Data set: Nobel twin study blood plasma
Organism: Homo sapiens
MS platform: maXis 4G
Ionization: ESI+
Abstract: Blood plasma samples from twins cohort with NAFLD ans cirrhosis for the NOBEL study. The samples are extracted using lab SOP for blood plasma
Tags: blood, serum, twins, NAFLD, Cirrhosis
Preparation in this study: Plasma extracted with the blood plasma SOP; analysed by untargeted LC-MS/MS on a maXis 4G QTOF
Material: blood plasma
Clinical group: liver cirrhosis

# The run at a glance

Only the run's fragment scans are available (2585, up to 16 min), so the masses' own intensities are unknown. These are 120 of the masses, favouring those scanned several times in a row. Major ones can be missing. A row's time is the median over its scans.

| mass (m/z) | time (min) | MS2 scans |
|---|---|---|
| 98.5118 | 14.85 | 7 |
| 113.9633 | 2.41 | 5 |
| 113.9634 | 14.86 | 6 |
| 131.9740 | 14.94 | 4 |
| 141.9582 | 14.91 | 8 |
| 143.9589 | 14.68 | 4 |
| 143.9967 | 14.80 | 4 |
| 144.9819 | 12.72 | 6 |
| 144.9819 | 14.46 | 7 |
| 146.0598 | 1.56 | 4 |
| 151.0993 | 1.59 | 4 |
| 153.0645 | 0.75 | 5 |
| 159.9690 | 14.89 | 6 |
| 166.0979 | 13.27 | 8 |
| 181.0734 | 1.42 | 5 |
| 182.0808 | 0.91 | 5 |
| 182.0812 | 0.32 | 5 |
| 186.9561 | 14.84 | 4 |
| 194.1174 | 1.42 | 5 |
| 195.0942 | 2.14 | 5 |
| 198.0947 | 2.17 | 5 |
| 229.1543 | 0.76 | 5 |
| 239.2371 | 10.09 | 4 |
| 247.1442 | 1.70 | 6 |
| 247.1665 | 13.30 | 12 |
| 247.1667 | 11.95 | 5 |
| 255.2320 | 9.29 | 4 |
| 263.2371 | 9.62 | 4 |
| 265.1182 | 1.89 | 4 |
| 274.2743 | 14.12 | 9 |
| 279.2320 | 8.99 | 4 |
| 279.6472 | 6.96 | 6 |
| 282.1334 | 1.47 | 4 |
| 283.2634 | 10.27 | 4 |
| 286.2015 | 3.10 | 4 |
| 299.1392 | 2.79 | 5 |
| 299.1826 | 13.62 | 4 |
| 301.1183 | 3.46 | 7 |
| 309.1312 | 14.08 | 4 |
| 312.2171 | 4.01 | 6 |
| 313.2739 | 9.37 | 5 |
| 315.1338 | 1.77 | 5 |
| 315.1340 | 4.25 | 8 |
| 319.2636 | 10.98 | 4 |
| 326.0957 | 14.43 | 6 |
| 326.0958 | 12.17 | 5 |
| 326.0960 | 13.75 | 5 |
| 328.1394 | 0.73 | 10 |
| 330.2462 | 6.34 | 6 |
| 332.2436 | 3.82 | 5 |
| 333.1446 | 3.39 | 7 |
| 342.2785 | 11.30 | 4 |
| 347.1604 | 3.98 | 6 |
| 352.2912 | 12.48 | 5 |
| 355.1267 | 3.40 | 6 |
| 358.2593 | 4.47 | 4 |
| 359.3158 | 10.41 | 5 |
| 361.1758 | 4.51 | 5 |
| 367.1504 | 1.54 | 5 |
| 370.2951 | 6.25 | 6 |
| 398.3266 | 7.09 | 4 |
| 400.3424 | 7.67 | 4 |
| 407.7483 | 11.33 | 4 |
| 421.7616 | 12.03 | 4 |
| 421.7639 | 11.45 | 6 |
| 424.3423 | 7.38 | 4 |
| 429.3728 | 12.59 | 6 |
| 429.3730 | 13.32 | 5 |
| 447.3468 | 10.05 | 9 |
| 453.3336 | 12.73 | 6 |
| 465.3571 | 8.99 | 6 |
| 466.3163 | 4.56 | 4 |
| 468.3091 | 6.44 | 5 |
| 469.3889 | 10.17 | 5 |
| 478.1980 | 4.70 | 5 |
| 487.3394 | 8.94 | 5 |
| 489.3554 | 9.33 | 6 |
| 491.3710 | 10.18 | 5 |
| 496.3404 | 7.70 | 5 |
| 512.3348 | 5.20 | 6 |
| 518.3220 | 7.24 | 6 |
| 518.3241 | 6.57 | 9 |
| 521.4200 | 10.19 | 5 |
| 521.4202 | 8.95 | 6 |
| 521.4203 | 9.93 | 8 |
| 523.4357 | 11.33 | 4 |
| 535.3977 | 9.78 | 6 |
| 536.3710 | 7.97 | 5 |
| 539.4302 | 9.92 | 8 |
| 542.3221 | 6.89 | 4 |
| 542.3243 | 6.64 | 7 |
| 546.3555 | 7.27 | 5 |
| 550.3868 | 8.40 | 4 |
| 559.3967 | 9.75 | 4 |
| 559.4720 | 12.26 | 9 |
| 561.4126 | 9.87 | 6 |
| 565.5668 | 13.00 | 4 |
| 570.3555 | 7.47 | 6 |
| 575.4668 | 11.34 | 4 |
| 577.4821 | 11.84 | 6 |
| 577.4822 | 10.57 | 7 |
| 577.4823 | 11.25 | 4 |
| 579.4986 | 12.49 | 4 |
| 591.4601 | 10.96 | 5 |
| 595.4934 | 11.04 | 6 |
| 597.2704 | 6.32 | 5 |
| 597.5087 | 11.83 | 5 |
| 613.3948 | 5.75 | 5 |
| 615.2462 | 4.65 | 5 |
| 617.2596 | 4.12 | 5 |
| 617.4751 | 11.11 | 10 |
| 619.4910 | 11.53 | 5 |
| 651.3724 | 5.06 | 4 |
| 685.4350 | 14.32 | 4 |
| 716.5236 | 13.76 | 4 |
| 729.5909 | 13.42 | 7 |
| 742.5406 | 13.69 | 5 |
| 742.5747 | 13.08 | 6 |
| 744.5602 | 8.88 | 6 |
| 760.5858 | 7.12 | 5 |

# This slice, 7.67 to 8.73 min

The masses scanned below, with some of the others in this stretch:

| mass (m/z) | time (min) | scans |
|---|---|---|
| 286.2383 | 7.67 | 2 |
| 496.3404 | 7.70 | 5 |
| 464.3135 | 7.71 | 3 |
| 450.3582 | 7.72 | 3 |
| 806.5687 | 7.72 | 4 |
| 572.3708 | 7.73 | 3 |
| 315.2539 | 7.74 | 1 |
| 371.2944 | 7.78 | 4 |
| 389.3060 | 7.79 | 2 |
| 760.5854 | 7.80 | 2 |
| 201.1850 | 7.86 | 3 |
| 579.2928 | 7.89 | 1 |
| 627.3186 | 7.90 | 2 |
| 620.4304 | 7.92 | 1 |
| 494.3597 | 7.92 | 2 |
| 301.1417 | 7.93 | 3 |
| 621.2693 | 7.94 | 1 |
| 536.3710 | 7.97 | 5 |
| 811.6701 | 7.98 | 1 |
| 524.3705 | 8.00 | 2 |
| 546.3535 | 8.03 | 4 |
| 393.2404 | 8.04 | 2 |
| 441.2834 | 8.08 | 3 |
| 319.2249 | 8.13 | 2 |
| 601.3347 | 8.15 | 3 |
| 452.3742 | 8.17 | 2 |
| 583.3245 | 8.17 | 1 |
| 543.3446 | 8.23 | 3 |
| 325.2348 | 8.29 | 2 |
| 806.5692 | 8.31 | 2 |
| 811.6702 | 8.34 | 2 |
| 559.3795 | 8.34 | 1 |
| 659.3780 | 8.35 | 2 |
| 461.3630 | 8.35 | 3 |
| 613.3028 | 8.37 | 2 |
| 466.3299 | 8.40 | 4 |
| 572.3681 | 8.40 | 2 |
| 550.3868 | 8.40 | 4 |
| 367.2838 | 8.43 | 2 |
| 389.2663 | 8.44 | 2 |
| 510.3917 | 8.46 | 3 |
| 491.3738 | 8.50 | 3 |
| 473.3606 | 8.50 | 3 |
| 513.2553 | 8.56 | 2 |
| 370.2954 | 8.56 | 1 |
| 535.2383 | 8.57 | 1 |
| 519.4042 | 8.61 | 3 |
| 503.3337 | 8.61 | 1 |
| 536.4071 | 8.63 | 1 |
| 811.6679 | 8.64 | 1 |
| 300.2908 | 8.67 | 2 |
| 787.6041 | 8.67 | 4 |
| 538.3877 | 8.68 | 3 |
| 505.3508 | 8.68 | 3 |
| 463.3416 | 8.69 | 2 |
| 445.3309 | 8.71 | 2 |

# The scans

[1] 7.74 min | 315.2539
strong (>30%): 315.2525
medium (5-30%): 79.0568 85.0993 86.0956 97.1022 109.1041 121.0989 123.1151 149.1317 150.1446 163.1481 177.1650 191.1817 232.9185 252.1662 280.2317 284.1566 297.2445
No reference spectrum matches. Formula: undetermined.

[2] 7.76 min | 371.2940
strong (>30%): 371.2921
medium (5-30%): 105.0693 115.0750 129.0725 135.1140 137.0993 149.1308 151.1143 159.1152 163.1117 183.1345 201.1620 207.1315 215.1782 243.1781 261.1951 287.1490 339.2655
Ion formula probably C25H39O2+.

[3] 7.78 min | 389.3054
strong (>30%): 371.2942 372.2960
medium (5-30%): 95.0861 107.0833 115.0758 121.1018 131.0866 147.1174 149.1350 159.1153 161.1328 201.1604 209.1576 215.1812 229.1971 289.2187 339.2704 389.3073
C25H41O3+; most likely C25H40O3 as [M+H]+. No structure assigned. Estimated probability 0.80.
Possible structures for C25H40O3 [M+H]+ (probability):
- 8% COC(=O)CCC(C)C1CCC2C3CC=C4CC(O)CCC4(C)C3CCC12C
- 6% COC(=O)CCC(C)C1CCC2C3CCC4C=CCCC4(C)C3CC(O)C12C
- 86% other
Peaks:
- m/z 95.0861 C7H11+
- m/z 115.0758 C6H11O2+
- m/z 121.1018 C9H13+
- m/z 147.1174 C11H15+
- m/z 161.1328 C12H17+
- m/z 371.2942 C25H39O2+ (H2O lost)
- m/z 389.3073 C25H41O3+ (precursor)

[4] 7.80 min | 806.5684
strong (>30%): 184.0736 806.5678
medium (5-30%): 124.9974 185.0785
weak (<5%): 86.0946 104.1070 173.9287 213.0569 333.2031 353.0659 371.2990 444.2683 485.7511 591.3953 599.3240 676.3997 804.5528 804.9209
Level 3: PC 38:6 | C46H80NO8P | [M+H]+.
Peaks:
- m/z 184.0736 C5H15NO4P+
- m/z 806.5678 C46H81NO8P+ (precursor)

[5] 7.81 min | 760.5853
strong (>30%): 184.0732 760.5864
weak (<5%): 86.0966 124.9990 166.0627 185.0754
phosphatidylcholine; PC 34:1; C42H82NO8P; [M+H]+.
Peaks:
- m/z 124.9990 C2H6O4P+
- m/z 184.0732 C5H15NO4P+
- m/z 760.5864 C42H83NO8P+ (precursor)

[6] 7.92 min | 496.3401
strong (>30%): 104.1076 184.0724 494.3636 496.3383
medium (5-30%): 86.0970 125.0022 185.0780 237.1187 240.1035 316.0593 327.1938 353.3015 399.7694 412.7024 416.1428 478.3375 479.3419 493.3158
Fragments are those of a lysophosphatidylcholine. Mass fits LPC 16:0, C24H50NO7P, as [M+H]+.
Peaks:
- m/z 86.0970 C5H12N+
- m/z 104.1076 C5H14NO+
- m/z 184.0724 C5H15NO4P+
- m/z 327.1938 C14H32O6P+
- m/z 496.3383 C24H51NO7P+ (precursor)

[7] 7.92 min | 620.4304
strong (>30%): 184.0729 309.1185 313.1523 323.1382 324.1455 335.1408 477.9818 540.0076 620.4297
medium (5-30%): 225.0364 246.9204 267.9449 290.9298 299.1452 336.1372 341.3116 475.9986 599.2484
Lipid: PC 24:1 (C32H62NO8P, [M+H]+).
Peaks:
- m/z 184.0729 C5H15NO4P+
- m/z 335.1408 C18H24O4P+
- m/z 620.4297 C32H63NO8P+ (precursor)

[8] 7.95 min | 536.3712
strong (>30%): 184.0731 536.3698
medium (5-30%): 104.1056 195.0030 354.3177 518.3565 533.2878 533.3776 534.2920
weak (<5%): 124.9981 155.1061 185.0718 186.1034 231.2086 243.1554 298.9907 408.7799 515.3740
LPC 19:1, C27H54NO7P, [M+H]+; lysophosphatidylcholine by its class-specific fragments. Double-bond position and branching are not determined.
Peaks:
- m/z 155.1061 C9H15O2+
- m/z 184.0731 C5H15NO4P+
- m/z 536.3698 C27H55NO7P+ (precursor)

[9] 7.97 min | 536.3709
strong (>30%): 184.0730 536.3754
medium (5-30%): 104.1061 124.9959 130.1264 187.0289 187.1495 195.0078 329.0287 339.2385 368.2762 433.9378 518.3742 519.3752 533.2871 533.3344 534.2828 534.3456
Level 3: LPC 19:1 | C27H54NO7P | [M+H]+. Double-bond position and branching are not determined.
Peaks:
- m/z 104.1061 C5H14NO+
- m/z 184.0730 C5H15NO4P+
- m/z 536.3754 C27H55NO7P+ (precursor)

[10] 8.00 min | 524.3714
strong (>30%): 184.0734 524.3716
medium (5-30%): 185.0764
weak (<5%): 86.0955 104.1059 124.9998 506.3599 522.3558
Ion formula C26H55NO7P+; adduct and structure open. Estimated probability 1.00.
Peaks:
- m/z 124.9998 C2H6O4P+
- m/z 184.0734 C5H15NO4P+
- m/z 524.3716 C26H55NO7P+ (precursor)

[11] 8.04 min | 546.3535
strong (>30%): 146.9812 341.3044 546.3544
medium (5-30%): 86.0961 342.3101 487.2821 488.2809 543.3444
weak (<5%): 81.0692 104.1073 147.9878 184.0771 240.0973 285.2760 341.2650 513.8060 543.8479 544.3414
Probably LPC 18:0, C26H54NO7P, as [M+Na]+. Estimated probability 0.75.
Peaks:
- m/z 81.0692 C6H9+
- m/z 86.0961 C5H12N+
- m/z 104.1073 C5H14NO+
- m/z 146.9812 C2H5NaO4P+
- m/z 341.2650 C18H38NaO4+
- m/z 341.3044 C21H41O3+
- m/z 546.3544 C26H54NNaO7P+ (precursor)

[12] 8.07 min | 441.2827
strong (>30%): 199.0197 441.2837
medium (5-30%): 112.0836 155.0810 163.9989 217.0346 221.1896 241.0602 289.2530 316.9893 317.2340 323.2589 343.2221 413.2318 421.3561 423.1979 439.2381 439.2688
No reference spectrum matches. Formula: undetermined. Fragments with one fitting formula: 155.0810 C7H11N2O2+.

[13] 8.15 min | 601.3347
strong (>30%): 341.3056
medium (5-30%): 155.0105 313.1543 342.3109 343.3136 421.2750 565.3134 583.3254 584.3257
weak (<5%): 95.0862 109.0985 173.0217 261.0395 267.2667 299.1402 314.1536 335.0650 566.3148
[M+H]+ of LPI 18:0, C27H53O12P. Estimated probability 0.91.
Peaks:
- m/z 155.0105 C3H8O5P+
- m/z 341.3056 C21H41O3+
- m/z 565.3134 C27H50O10P+ (2 H2O lost)

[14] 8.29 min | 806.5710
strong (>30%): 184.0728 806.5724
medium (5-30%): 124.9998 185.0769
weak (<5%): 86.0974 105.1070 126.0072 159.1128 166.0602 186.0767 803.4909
PC 38:6, C46H80NO8P, [M+H]+; phosphatidylcholine by its class-specific fragments.
Peaks:
- m/z 124.9998 C2H6O4P+
- m/z 184.0728 C5H15NO4P+
- m/z 806.5724 C46H81NO8P+ (precursor)

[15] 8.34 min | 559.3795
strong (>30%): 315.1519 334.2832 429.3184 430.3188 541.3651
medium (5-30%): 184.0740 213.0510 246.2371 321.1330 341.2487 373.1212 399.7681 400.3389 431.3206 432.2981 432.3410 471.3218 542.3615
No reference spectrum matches. Formula: undetermined.

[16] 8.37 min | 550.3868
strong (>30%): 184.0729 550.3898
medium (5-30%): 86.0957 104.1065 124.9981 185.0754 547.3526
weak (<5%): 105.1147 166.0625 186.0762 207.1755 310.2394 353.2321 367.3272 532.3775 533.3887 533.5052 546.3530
lysophosphatidylcholine; LPC 20:1; C28H56NO7P; [M+H]+.
Peaks:
- m/z 86.0957 C5H12N+
- m/z 104.1065 C5H14NO+
- m/z 184.0729 C5H15NO4P+
- m/z 550.3898 C28H57NO7P+ (precursor)

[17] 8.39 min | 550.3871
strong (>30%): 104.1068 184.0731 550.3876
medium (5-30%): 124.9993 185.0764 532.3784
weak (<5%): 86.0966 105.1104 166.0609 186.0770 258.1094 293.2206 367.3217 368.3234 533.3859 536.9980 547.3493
lysophosphatidylcholine; LPC 20:1; C28H56NO7P; [M+H]+. Double-bond position and branching are not determined.
Peaks:
- m/z 104.1068 C5H14NO+
- m/z 124.9993 C2H6O4P+
- m/z 184.0731 C5H15NO4P+
- m/z 550.3876 C28H57NO7P+ (precursor)

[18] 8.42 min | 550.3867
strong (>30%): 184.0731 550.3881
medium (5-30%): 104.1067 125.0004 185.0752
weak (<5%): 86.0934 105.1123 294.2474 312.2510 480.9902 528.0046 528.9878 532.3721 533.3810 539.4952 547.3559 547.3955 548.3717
Lipid: LPC 20:1 (C28H56NO7P, [M+H]+).
Peaks:
- m/z 104.1067 C5H14NO+
- m/z 125.0004 C2H6O4P+
- m/z 184.0731 C5H15NO4P+
- m/z 550.3881 C28H57NO7P+ (precursor)

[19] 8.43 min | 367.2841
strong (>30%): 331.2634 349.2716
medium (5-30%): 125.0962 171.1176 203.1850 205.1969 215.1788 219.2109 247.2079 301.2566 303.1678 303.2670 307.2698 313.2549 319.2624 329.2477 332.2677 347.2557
Ion formula C22H39O4+; adduct and structure open. Estimated probability 0.99.
Peaks:
- m/z 125.0962 C8H13O+
- m/z 171.1176 C13H15+
- m/z 219.2109 C16H27+
- m/z 303.2670 C21H35O+ (CH2O2 + H2O lost)
- m/z 319.2624 C21H35O2+ (CH4O2 lost)
- m/z 331.2634 C22H35O2+ (2 H2O lost)

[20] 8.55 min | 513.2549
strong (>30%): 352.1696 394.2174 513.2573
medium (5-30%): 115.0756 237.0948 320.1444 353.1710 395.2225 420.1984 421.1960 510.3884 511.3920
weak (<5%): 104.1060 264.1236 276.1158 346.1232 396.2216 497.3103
C32H34FN2O3+; most likely C32H33FN2O3 as [M+H]+. No structure assigned. Estimated probability 0.94.
Possible structures for C32H33FN2O3 [M+H]+ (probability):
- 22% COC(=O)CCCCn1c(-c2ccc(F)cc2)c(-c2ccccc2)c(C(=O)Nc2ccccc2)c1C(C)C (in silico)
- 78% other
Peaks:
- m/z 104.1060 C5H14NO+
- m/z 115.0756 C6H11O2+
- m/z 237.0948 C16H12FN+•
- m/z 320.1444 C21H19FNO+
- m/z 346.1232 C22H17FNO2+
- m/z 394.2174 C25H29FNO2+
- m/z 420.1984 C29H25FN2+•
- m/z 421.1960 C30H26FO+ (C2H8N2O2 lost)
- m/z 513.2573 C32H34FN2O3+ (precursor)

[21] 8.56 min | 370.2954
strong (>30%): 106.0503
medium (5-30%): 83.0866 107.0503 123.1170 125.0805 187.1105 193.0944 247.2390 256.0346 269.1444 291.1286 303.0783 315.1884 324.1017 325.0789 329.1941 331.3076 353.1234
Ion formula C21H40NO4+; adduct and structure open.

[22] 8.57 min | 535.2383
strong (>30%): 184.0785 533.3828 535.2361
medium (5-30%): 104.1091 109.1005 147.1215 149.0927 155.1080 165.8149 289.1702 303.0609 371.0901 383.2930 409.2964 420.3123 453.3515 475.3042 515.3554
Comes out with scan 20, and the two masses fit one molecule, C32H33FN2O3, as [M+H]+ there and [M+Na]+ here. That would make the ion C32H33FN2NaO3+.

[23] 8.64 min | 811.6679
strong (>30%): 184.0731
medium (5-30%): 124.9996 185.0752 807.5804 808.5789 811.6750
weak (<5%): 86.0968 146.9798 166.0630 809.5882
sphingomyelin; SM 42:3;O2; C47H91N2O6P; [M+H]+.
Peaks:
- m/z 124.9996 C2H6O4P+
- m/z 184.0731 C5H15NO4P+
- m/z 811.6750 C47H92N2O6P+ (precursor)

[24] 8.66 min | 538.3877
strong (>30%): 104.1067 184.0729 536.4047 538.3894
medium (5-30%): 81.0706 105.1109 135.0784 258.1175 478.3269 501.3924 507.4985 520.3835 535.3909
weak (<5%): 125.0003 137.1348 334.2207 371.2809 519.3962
LPC 19:0, C27H56NO7P, [M+H]+; lysophosphatidylcholine by its class-specific fragments.
Peaks:
- m/z 81.0706 C6H9+
- m/z 104.1067 C5H14NO+
- m/z 125.0003 C2H6O4P+
- m/z 184.0729 C5H15NO4P+
- m/z 538.3894 C27H57NO7P+ (precursor)

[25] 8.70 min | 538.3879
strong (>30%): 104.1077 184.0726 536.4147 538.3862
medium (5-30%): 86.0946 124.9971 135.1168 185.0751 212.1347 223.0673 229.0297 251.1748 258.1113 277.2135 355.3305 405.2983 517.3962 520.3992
Level 3: LPC 19:0 | C27H56NO7P | [M+H]+.
Peaks:
- m/z 104.1077 C5H14NO+
- m/z 135.1168 C10H15+
- m/z 184.0726 C5H15NO4P+
- m/z 405.2983 C25H41O4+
- m/z 538.3862 C27H57NO7P+ (precursor)

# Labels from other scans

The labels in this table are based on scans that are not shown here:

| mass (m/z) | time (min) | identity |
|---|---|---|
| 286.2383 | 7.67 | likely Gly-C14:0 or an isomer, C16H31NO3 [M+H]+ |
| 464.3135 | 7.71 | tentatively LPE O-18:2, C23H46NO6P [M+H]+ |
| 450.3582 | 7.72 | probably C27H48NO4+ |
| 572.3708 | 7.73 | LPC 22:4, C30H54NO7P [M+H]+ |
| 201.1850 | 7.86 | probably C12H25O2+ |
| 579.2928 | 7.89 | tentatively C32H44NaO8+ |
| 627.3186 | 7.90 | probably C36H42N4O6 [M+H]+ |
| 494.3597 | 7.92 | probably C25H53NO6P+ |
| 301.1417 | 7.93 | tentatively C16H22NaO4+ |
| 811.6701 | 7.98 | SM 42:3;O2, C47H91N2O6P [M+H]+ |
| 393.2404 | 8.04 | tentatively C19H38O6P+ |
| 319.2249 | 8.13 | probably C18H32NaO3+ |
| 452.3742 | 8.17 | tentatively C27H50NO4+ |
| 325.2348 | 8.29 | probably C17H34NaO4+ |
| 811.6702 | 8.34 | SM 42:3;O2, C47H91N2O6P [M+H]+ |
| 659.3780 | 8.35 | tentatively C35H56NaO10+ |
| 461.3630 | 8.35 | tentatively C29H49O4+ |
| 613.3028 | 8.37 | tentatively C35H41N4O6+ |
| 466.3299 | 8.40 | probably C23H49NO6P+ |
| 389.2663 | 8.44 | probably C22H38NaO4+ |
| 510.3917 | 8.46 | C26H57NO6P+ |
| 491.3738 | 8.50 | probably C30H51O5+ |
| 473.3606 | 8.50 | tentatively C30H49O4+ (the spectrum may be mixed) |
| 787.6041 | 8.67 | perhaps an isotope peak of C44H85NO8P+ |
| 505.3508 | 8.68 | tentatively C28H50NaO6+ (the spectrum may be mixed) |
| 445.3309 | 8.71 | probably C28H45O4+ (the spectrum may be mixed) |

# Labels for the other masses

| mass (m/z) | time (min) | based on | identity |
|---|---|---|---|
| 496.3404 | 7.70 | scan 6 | LPC 16:0, C24H50NO7P [M+H]+ |
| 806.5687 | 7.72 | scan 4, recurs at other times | PC 38:6, C46H80NO8P [M+H]+ (perhaps background, or a peak's tail) |
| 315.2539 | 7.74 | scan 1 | unassigned |
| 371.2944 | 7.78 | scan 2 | tentatively C25H39O2+ |
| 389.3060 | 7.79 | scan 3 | probably C25H40O3 [M+H]+ |
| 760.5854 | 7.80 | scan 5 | PC 34:1, C42H82NO8P [M+H]+ |
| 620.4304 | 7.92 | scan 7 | PC 24:1, C32H62NO8P [M+H]+ |
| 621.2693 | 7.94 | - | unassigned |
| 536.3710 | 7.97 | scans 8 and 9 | LPC 19:1, C27H54NO7P [M+H]+ |
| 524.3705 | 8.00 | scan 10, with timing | probably [M+H]+ of the molecule that gives 546.3535 (likely LPC 18:0) |
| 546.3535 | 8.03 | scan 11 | likely LPC 18:0, C26H54NO7P [M+Na]+ |
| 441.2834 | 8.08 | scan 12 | unassigned |
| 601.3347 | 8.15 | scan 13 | LPI 18:0, C27H53O12P [M+H]+ |
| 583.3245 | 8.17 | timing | probably [M+H-H2O]+ of the molecule that gives 601.3347 (LPI 18:0) |
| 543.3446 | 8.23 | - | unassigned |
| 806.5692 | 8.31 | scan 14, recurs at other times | PC 38:6, C46H80NO8P [M+H]+ (perhaps background, or a peak's tail) |
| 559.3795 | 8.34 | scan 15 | unassigned |
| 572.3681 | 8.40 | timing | probably [M+Na]+ of the molecule that gives 550.3868 (LPC 20:1) |
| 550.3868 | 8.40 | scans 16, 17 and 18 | LPC 20:1, C28H56NO7P [M+H]+ |
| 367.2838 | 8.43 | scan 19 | C22H39O4+ |
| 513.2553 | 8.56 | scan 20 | probably C32H33FN2O3 [M+H]+ |
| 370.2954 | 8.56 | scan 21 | probably C21H40NO4+ |
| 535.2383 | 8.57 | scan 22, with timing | probably [M+Na]+ of the molecule that gives 513.2553 (C32H33FN2O3) |
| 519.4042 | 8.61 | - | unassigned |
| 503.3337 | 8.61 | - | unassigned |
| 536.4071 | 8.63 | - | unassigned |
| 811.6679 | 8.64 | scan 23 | SM 42:3;O2, C47H91N2O6P [M+H]+ |
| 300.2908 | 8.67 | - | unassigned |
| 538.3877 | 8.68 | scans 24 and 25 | LPC 19:0, C27H56NO7P [M+H]+ |
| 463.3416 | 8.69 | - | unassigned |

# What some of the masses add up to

- At 8.03 min, 2 masses probably come from one molecule, likely LPC 18:0 (C26H54NO7P): 546.3535 [M+Na]+ and 524.3705 [M+H]+.
- At 8.15 min, 2 masses probably come from one molecule, LPI 18:0 (C27H53O12P): 601.3347 [M+H]+ and 583.3245 [M+H-H2O]+.
- At 8.40 min, 2 masses probably come from one molecule, LPC 20:1 (C28H56NO7P): 550.3868 [M+H]+ and 572.3681 [M+Na]+.
- At 8.56 min, 2 masses probably come from one molecule, C32H33FN2O3: 513.2553 [M+H]+ and 535.2383 [M+Na]+.